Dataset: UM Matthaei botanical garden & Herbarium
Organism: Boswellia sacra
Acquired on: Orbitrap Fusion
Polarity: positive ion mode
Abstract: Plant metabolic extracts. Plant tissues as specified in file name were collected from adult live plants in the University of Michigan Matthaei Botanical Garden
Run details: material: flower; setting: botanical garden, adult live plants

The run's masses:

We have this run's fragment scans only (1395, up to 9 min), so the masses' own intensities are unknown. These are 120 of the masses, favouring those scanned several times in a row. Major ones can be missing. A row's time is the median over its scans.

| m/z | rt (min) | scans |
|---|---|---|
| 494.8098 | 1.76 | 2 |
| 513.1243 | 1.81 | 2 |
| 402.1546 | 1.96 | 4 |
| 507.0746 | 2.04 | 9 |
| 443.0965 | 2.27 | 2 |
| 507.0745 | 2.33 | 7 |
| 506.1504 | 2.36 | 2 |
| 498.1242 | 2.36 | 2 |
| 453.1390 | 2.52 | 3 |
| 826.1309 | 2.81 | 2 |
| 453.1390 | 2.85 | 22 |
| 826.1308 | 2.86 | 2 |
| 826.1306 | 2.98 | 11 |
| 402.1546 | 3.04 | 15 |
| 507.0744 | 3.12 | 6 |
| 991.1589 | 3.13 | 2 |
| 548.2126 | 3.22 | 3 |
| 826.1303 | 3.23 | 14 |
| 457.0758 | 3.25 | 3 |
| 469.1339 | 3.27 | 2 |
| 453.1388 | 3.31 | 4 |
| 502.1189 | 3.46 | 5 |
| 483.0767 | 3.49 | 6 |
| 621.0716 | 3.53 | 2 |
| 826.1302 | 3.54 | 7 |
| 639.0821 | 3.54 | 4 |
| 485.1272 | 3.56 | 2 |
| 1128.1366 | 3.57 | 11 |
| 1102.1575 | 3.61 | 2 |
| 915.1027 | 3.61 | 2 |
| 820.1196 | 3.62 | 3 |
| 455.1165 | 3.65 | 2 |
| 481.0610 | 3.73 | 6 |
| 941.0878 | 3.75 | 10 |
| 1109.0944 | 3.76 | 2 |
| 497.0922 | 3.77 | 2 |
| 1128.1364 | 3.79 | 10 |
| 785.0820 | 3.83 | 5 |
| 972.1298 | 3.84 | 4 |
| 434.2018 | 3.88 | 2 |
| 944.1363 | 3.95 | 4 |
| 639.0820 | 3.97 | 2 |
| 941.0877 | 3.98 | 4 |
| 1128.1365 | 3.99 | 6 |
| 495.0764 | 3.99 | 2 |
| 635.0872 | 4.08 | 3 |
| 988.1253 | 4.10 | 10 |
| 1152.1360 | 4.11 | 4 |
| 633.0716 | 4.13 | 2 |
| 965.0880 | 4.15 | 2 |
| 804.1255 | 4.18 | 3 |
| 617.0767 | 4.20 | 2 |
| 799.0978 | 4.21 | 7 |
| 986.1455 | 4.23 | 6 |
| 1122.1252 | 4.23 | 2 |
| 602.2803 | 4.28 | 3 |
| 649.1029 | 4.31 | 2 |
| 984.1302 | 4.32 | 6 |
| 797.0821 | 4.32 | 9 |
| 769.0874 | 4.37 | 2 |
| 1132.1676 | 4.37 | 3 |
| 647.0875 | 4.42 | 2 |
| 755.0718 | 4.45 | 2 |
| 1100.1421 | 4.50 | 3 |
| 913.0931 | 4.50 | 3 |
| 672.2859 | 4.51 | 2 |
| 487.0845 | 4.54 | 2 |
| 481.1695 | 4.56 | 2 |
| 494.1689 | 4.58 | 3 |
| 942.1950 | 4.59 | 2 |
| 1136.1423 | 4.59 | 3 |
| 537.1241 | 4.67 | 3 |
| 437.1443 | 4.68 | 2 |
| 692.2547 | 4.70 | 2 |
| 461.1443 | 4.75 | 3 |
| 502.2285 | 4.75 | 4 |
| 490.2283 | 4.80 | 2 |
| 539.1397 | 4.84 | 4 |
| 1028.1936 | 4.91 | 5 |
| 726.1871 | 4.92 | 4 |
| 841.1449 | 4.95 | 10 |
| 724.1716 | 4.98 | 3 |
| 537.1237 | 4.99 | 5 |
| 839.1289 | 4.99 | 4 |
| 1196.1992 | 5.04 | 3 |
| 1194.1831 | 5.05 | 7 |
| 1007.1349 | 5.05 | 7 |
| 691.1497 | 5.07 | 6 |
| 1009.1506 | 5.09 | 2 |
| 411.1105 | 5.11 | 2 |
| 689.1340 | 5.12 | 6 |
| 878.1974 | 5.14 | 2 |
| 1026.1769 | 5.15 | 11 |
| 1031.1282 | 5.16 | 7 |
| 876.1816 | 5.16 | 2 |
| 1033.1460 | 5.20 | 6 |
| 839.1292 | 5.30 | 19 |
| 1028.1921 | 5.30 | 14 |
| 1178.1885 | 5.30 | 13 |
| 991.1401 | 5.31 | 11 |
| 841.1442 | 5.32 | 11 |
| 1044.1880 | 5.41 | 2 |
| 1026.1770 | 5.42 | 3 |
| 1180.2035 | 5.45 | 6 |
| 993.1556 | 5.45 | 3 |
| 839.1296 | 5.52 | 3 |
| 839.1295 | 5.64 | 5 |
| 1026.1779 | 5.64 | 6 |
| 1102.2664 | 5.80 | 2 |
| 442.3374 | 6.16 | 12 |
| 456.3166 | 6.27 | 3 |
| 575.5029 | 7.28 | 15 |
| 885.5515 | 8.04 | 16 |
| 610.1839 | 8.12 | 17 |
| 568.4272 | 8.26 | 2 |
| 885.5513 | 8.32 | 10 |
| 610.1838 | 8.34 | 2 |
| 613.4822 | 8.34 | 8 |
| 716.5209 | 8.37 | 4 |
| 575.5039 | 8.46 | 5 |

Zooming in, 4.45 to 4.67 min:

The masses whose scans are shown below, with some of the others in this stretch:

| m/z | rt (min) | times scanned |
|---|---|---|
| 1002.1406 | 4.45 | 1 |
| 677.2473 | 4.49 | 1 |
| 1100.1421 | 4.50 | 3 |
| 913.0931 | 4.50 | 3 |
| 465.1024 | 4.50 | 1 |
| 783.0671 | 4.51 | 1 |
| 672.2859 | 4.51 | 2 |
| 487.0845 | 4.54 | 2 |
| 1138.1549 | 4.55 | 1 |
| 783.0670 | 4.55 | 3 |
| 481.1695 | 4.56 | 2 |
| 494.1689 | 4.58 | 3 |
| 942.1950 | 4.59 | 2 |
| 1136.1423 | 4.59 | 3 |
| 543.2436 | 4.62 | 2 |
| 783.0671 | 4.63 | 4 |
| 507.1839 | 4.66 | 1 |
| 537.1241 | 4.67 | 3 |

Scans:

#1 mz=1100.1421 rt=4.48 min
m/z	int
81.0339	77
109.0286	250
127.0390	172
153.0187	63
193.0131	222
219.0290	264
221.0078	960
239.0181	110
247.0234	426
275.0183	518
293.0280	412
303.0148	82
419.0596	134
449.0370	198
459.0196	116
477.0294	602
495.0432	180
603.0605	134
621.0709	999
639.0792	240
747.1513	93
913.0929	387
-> Small ions: 109.0286 C6H5O2+, 81.0339 C5H5O+. No confident formula. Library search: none.

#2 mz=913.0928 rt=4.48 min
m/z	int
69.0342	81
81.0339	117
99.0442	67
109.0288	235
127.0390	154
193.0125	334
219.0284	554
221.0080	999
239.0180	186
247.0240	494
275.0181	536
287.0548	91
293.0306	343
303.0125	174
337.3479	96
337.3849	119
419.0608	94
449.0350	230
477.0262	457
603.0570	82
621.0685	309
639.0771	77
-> Tentative composition C39H29O26+.
Peak assignments:
639.0771 C33H19O14+
621.0685 C33H17O13+
449.0350 C19H13O13+
419.0608 C19H15O11+
287.0548 C15H11O6+
275.0181 C13H7O7+
247.0240 C12H7O6+
239.0180 C10H7O7+
219.0284 C11H7O5+
193.0125 C9H5O5+
109.0288 C6H5O2+
99.0442 C5H7O2+
81.0339 C5H5O+
69.0342 C4H5O+

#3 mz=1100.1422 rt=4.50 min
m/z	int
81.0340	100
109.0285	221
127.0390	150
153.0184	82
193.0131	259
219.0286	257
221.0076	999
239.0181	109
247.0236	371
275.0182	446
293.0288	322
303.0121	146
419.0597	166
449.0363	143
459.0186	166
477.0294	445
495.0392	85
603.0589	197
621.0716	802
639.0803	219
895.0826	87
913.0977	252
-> Small ions: 109.0285 C6H5O2+, 81.0340 C5H5O+. No confident formula. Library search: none.

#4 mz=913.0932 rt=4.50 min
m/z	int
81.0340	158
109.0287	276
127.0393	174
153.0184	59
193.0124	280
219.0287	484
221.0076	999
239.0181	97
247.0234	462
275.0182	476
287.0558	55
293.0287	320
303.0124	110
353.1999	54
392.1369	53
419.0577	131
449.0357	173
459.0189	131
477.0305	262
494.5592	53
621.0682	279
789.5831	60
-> Tentative composition C39H29O26+.
Peak assignments:
621.0682 C33H17O13+
477.0305 C20H13O14+
459.0189 C20H11O13+
449.0357 C19H13O13+
293.0287 C13H9O8+
287.0558 C15H11O6+
275.0182 C13H7O7+
247.0234 C12H7O6+
239.0181 C10H7O7+
219.0287 C11H7O5+
193.0124 C9H5O5+
153.0184 C7H5O4+
109.0287 C6H5O2+
81.0340 C5H5O+

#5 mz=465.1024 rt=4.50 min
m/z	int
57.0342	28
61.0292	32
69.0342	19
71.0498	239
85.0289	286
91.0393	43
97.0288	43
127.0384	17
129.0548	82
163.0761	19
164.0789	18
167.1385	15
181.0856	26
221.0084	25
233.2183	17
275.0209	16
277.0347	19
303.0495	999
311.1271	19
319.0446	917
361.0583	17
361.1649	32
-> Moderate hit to Myricitrin, CC1OC(Oc2c(-c3cc(O)c(O)c(O)c3)oc3cc(O)cc(O)c3c2=O)C(O)C(O)C1O; C21H20O12 as [M+H]+. The formula is firmer than the structure.
Peak assignments:
319.0446 C15H11O8+ (C6H10O4 lost)
303.0495 C15H11O7+ (C6H10O5 lost)
129.0548 C6H9O3+
85.0289 C4H5O2+
71.0498 C4H7O+
57.0342 C3H5O+

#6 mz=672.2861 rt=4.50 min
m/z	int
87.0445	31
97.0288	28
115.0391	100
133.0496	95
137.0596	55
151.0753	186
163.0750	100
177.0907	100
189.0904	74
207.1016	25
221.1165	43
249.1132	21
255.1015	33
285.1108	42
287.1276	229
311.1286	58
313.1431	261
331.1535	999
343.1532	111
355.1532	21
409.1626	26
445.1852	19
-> [M+NH4]+ of C31H42O15; a weak lead is COc1cc(C2Oc3c(OC)cc(CCCO)cc3C2COC2OC(COC3OCC(O)(CO)C3O)C(O)C(O)C2O)ccc1O or something close to it.
Candidates for C31H42O15 [M+NH4]+, with the chance of each:
0.14 COc1cc(C2Oc3c(OC)cc(CCCO)cc3C2COC2OC(COC3OCC(O)(CO)C3O)C(O)C(O)C2O)ccc1O
0.04 COc1cc(C2Oc3c(OC)cc(CCCO)cc3C2CO)ccc1OC1OC(COC2OCC(O)(CO)C2O)C(O)C(O)C1O
0.82 none of these
Peak assignments:
343.1532 C20H23O5+
331.1535 C19H23O5+
313.1431 C19H21O4+
311.1286 C19H19O4+
287.1276 C17H19O4+
221.1165 C13H17O3+
189.0904 C12H13O2+
177.0907 C11H13O2+
163.0750 C10H11O2+
151.0753 C9H11O2+
137.0596 C8H9O2+
133.0496 C5H9O4+
115.0391 C5H7O3+

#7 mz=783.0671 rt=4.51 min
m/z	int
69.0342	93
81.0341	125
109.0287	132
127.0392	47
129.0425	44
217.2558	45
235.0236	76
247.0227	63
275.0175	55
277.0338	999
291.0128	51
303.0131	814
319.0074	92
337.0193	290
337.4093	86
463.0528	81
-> The ion is C34H23O22+.
Peak assignments:
337.0193 C14H9O10+
291.0128 C13H7O8+
277.0338 C13H9O7+
235.0236 C11H7O6+
109.0287 C6H5O2+
81.0341 C5H5O+
69.0342 C4H5O+

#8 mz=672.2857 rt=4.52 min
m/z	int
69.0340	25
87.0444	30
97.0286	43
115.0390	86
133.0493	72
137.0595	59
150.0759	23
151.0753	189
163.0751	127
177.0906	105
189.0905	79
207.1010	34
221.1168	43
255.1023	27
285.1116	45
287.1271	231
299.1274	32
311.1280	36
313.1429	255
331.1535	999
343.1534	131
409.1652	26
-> [M+NH4]+ of C31H42O15; a weak lead is COc1cc(C2Oc3c(OC)cc(CCCO)cc3C2COC2OC(COC3OCC(O)(CO)C3O)C(O)C(O)C2O)ccc1O or something close to it.
Candidates for C31H42O15 [M+NH4]+, with the chance of each:
0.14 COc1cc(C2Oc3c(OC)cc(CCCO)cc3C2COC2OC(COC3OCC(O)(CO)C3O)C(O)C(O)C2O)ccc1O
0.04 COc1cc(C2Oc3c(OC)cc(CCCO)cc3C2CO)ccc1OC1OC(COC2OCC(O)(CO)C2O)C(O)C(O)C1O
0.82 none of these
Peak assignments:
343.1534 C20H23O5+
331.1535 C19H23O5+
313.1429 C19H21O4+
287.1271 C17H19O4+
285.1116 C17H17O4+
221.1168 C13H17O3+
189.0905 C12H13O2+
177.0906 C11H13O2+
163.0751 C10H11O2+
151.0753 C9H11O2+
137.0595 C8H9O2+
133.0493 C5H9O4+
115.0390 C5H7O3+
97.0286 C5H5O2+

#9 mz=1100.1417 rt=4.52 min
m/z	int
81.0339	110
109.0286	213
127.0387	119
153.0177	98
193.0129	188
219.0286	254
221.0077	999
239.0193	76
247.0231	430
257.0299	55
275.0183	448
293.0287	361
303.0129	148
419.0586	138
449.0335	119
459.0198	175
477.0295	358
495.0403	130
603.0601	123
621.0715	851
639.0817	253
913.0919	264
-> Small ions: 109.0286 C6H5O2+, 81.0339 C5H5O+. No confident formula. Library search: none.

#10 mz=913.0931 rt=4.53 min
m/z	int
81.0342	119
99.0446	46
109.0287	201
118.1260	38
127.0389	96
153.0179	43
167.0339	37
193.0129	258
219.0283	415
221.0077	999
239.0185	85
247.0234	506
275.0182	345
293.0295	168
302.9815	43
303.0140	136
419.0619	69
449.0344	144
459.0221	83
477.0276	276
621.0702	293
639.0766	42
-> Tentative composition C39H29O26+. Class: Tannins.
Peak assignments:
639.0766 C33H19O14+
621.0702 C26H21O18+
449.0344 C19H13O13+
419.0619 C19H15O11+
293.0295 C13H9O8+
275.0182 C13H7O7+
247.0234 C12H7O6+
239.0185 C10H7O7+
219.0283 C11H7O5+
193.0129 C9H5O5+
153.0179 C7H5O4+
109.0287 C6H5O2+
99.0446 C5H7O2+
81.0342 C5H5O+

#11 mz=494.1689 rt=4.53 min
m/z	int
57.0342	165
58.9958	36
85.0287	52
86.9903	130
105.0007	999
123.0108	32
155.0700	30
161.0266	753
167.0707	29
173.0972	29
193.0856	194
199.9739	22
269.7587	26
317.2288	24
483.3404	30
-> Formula only (level 4): C20H28O11S, [M+NH4]+.
Peak assignments:
193.0856 C11H13O3+
161.0266 C6H9O3S+
105.0007 C3H5O2S+
86.9903 C3H3OS+
85.0287 C4H5O2+
57.0342 C3H5O+

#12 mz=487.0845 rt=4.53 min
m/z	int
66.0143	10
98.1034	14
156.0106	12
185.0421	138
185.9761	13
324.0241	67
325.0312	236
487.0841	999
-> Comes out with scan 5, and together they fit one molecule, C21H20O12, as [M+H]+ there and [M+Na]+ here. From this scan alone: [M+Na]+ of C21H20O12; a weak lead is Hyperoside, O=c1c(OC2OC(CO)C(O)C(O)C2O)c(-c2ccc(O)c(O)c2)oc2cc(O)cc(O)c12 or something close to it.
Peak assignments:
487.0841 C21H20NaO12+ precursor
325.0312 C15H10NaO7+ (C6H10O5 lost)
324.0241 C15H9NaO7+•
185.0421 C6H10NaO5+

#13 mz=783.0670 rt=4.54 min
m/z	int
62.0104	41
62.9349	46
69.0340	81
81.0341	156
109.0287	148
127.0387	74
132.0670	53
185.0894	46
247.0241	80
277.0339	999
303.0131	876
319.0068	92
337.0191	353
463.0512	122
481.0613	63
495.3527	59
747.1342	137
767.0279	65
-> C34H23O22+; most likely C34H22O22 as [M+H]+. No structure assigned.
Peak assignments:
463.0512 C20H15O13+
337.0191 C14H9O10+
277.0339 C13H9O7+
247.0241 C12H7O6+
109.0287 C6H5O2+
81.0341 C5H5O+
69.0340 C4H5O+

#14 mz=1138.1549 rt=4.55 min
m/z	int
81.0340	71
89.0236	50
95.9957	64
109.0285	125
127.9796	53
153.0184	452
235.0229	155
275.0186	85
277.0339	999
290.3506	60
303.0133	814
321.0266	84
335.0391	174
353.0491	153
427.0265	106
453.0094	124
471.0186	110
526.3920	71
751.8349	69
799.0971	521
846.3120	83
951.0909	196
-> Small ions: 109.0285 C6H5O2+, 81.0340 C5H5O+. No confident formula. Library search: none.

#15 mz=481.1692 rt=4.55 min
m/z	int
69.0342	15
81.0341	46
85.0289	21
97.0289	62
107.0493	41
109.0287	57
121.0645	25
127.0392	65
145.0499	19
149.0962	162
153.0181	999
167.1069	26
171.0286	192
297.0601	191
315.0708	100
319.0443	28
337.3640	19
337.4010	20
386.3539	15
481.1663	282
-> The ion is C23H29O11+.
Peak assignments:
481.1663 C23H29O11+ precursor
315.0708 C13H15O9+ (C10H14O2 lost)
297.0601 C13H13O8+ (C10H16O3 lost)
171.0286 C7H7O5+
153.0181 C7H5O4+
149.0962 C10H13O+
109.0287 C6H5O2+
107.0493 C7H7O+
97.0289 C5H5O2+
81.0341 C5H5O+

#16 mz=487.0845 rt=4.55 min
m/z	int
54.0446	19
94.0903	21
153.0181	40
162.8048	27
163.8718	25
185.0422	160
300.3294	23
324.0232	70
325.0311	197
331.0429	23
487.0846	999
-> Comes out with scan 5, and together they fit one molecule, C21H20O12, as [M+H]+ there and [M+Na]+ here. Going by this scan only: [M+Na]+ of C21H20O12; a weak lead is Hyperoside, O=c1c(OC2OC(CO)C(O)C(O)C2O)c(-c2ccc(O)c(O)c2)oc2cc(O)cc(O)c12 or something close to it.
Peak assignments:
487.0846 C21H20NaO12+ precursor
331.0429 C14H12NaO8+ (C7H8O4 lost)
325.0311 C15H10NaO7+ (C6H10O5 lost)
324.0232 C15H9NaO7+•
185.0422 C6H10NaO5+
153.0181 C7H5O4+

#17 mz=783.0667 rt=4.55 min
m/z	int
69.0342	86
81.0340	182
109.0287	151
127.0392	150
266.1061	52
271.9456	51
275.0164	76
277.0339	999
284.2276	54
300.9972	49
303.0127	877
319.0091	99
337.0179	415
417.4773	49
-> C34H23O22+; most likely C34H22O22 as [M+H]+. No structure assigned. Class: Tannins.
Peak assignments:
337.0179 C14H9O10+
277.0339 C13H9O7+
109.0287 C6H5O2+
81.0340 C5H5O+
69.0342 C4H5O+

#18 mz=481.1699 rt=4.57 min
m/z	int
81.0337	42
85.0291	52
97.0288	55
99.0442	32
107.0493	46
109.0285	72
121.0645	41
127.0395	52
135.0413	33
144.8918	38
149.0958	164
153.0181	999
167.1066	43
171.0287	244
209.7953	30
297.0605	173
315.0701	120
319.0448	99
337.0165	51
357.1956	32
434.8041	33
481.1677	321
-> The ion is C23H29O11+.
Peak assignments:
481.1677 C23H29O11+ precursor
319.0448 C15H11O8+ (C8H18O3 lost)
315.0701 C13H15O9+ (C10H14O2 lost)
297.0605 C13H13O8+ (C10H16O3 lost)
171.0287 C7H7O5+
167.1066 C10H15O2+
153.0181 C7H5O4+
149.0958 C10H13O+
121.0645 C8H9O+
109.0285 C6H5O2+
107.0493 C7H7O+
97.0288 C5H5O2+
85.0291 C4H5O2+
81.0337 C5H5O+

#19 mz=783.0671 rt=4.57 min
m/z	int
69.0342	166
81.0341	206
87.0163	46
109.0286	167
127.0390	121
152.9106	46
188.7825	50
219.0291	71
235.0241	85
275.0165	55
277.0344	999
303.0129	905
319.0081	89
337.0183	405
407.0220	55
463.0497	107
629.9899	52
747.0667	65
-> C34H23O22+; most likely C34H22O22 as [M+H]+. No structure assigned.
Peak assignments:
463.0497 C20H15O13+
337.0183 C14H9O10+
277.0344 C13H9O7+
235.0241 C11H7O6+
219.0291 C11H7O5+
109.0286 C6H5O2+
81.0341 C5H5O+
69.0342 C4H5O+

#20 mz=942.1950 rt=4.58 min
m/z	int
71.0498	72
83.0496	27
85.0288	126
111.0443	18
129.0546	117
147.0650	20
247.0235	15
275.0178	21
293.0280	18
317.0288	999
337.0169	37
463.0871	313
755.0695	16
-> Small ions: 129.0546 C6H9O3+, 85.0288 C4H5O2+. No confident formula. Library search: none.

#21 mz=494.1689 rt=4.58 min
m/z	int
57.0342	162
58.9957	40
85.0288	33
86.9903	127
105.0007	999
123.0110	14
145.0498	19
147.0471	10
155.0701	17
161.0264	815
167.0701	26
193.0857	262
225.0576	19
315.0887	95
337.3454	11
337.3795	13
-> Candidate ion formulas, none certain: C20H32NO11S+, score 0.90. The first would be C20H28O11S as [M+NH4]+. Under C20H32NO11S+: assigned product ions: 315.0887 C14H19O6S+, 193.0857 C11H13O3+, 161.0264 C6H9O3S+, 105.0007 C3H5O2S+, 86.9903 C3H3OS+, 57.0342 C3H5O+. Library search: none.

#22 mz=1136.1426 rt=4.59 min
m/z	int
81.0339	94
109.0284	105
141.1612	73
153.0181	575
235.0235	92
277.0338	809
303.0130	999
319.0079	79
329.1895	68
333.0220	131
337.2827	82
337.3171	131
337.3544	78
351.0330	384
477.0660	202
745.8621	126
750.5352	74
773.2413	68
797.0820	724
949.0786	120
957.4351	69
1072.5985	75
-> Small ions: 109.0284 C6H5O2+, 81.0339 C5H5O+. No confident formula. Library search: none.

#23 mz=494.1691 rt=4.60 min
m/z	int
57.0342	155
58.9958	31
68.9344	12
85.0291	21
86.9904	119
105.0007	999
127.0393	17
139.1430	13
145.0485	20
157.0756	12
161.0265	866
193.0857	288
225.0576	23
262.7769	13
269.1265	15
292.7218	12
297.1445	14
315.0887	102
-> Candidate ion formulas, none certain: C20H32NO11S+, score 0.43. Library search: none.

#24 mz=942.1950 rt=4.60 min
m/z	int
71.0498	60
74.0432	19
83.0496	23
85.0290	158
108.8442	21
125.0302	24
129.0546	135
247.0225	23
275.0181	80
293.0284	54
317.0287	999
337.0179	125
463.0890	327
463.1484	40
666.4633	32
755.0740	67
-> Tentative composition C42H40NO24+. Another ion of the same compound would help confirm this.
Peak assignments:
755.0740 C33H23O21+ (C9H17NO3 lost)
463.0890 C24H17NO9+•
337.0179 C14H9O10+
317.0287 C15H9O8+
293.0284 C13H9O8+
275.0181 C13H7O7+
129.0546 C6H9O3+
85.0290 C4H5O2+
71.0498 C4H7O+

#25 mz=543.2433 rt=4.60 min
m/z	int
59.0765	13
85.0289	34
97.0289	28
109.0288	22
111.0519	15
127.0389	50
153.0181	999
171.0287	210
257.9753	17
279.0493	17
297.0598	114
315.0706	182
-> The ion is C26H39O12+.
Candidates for C26H38O12 [M+H]+, with the chance of each:
0.07 CC(CCC1(O)C(C)CC(=O)CC1(C)C)OC1OC(COC(=O)c2cc(O)c(O)c(O)c2)C(O)C(O)C1O (in silico)
0.03 CC(O)C=CC1(O)C(C)CC(OC2OC(COC(=O)c3cc(O)c(O)c(O)c3)C(O)C(O)C2O)CC1(C)C (in silico)
0.90 none of these
Peak assignments:
315.0706 C13H15O9+
297.0598 C13H13O8+
171.0287 C7H7O5+
153.0181 C7H5O4+

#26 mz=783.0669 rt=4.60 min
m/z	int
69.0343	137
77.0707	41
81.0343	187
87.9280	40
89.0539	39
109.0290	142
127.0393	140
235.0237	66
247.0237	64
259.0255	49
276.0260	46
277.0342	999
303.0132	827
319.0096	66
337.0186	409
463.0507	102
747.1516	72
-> The ion is C34H23O22+.
Peak assignments:
463.0507 C20H15O13+
337.0186 C14H9O10+
277.0342 C13H9O7+
247.0237 C12H7O6+
235.0237 C11H7O6+
109.0290 C6H5O2+
81.0343 C5H5O+
69.0343 C4H5O+

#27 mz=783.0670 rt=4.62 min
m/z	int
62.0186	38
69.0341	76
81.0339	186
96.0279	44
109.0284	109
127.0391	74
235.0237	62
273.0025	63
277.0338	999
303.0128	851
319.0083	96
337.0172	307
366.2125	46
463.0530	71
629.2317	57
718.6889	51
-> C34H23O22+; most likely C34H22O22 as [M+H]+. No structure assigned.
Peak assignments:
277.0338 C13H9O7+
235.0237 C11H7O6+
109.0284 C6H5O2+
81.0339 C5H5O+
69.0341 C4H5O+

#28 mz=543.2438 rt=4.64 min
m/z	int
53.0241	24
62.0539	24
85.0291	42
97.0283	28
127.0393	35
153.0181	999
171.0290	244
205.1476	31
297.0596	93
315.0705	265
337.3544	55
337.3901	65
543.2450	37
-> The ion is C26H39O12+.
Candidates for C26H38O12 [M+H]+, with the chance of each:
0.07 CC(CCC1(O)C(C)CC(=O)CC1(C)C)OC1OC(COC(=O)c2cc(O)c(O)c(O)c2)C(O)C(O)C1O (in silico)
0.03 CC(O)C=CC1(O)C(C)CC(OC2OC(COC(=O)c3cc(O)c(O)c(O)c3)C(O)C(O)C2O)CC1(C)C (in silico)
0.90 none of these
Peak assignments:
543.2450 C26H39O12+ precursor
315.0705 C13H15O9+
297.0596 C13H13O8+
171.0290 C7H7O5+
153.0181 C7H5O4+
85.0291 C4H5O2+

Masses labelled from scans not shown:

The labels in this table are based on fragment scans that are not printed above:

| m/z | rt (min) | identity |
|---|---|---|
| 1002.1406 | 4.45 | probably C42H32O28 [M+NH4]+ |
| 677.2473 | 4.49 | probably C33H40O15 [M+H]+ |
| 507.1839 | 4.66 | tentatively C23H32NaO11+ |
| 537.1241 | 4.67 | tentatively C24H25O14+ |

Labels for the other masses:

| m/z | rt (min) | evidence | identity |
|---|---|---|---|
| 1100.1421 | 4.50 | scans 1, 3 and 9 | unassigned |
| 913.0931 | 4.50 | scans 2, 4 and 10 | tentatively C39H29O26+ |
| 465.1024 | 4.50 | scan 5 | tentatively Myricitrin or an isomer, C21H20O12 [M+H]+ |
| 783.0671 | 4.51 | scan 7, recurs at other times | C34H23O22+ (perhaps background, or a peak's tail) |
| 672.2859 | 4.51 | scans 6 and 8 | tentatively COc1cc(C2Oc3c(OC)cc(CCCO)cc3C2COC2OC(COC3OCC(O)(CO)C3O)C(O)C(O)C2O)ccc1O or an isomer, C31H42O15 [M+NH4]+ |
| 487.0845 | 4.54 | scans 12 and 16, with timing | tentatively Hyperoside or an isomer, C21H20O12 [M+Na]+, though it may just be [M+Na]+ of the molecule that gives 465.1024 (tentatively Myricitrin or an isomer) |
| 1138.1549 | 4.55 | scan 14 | unassigned |
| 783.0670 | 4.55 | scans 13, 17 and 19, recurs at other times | probably C34H22O22 [M+H]+ (perhaps background, or a peak's tail) |
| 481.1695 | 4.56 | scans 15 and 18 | C23H29O11+ |
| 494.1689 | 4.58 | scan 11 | probably C20H28O11S [M+NH4]+ |
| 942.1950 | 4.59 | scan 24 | tentatively C42H40NO24+ |
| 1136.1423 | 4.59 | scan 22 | unassigned |
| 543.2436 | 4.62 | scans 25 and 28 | C26H39O12+ |
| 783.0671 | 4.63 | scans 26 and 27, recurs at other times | probably C34H22O22 [M+H]+ (perhaps background, or a peak's tail) |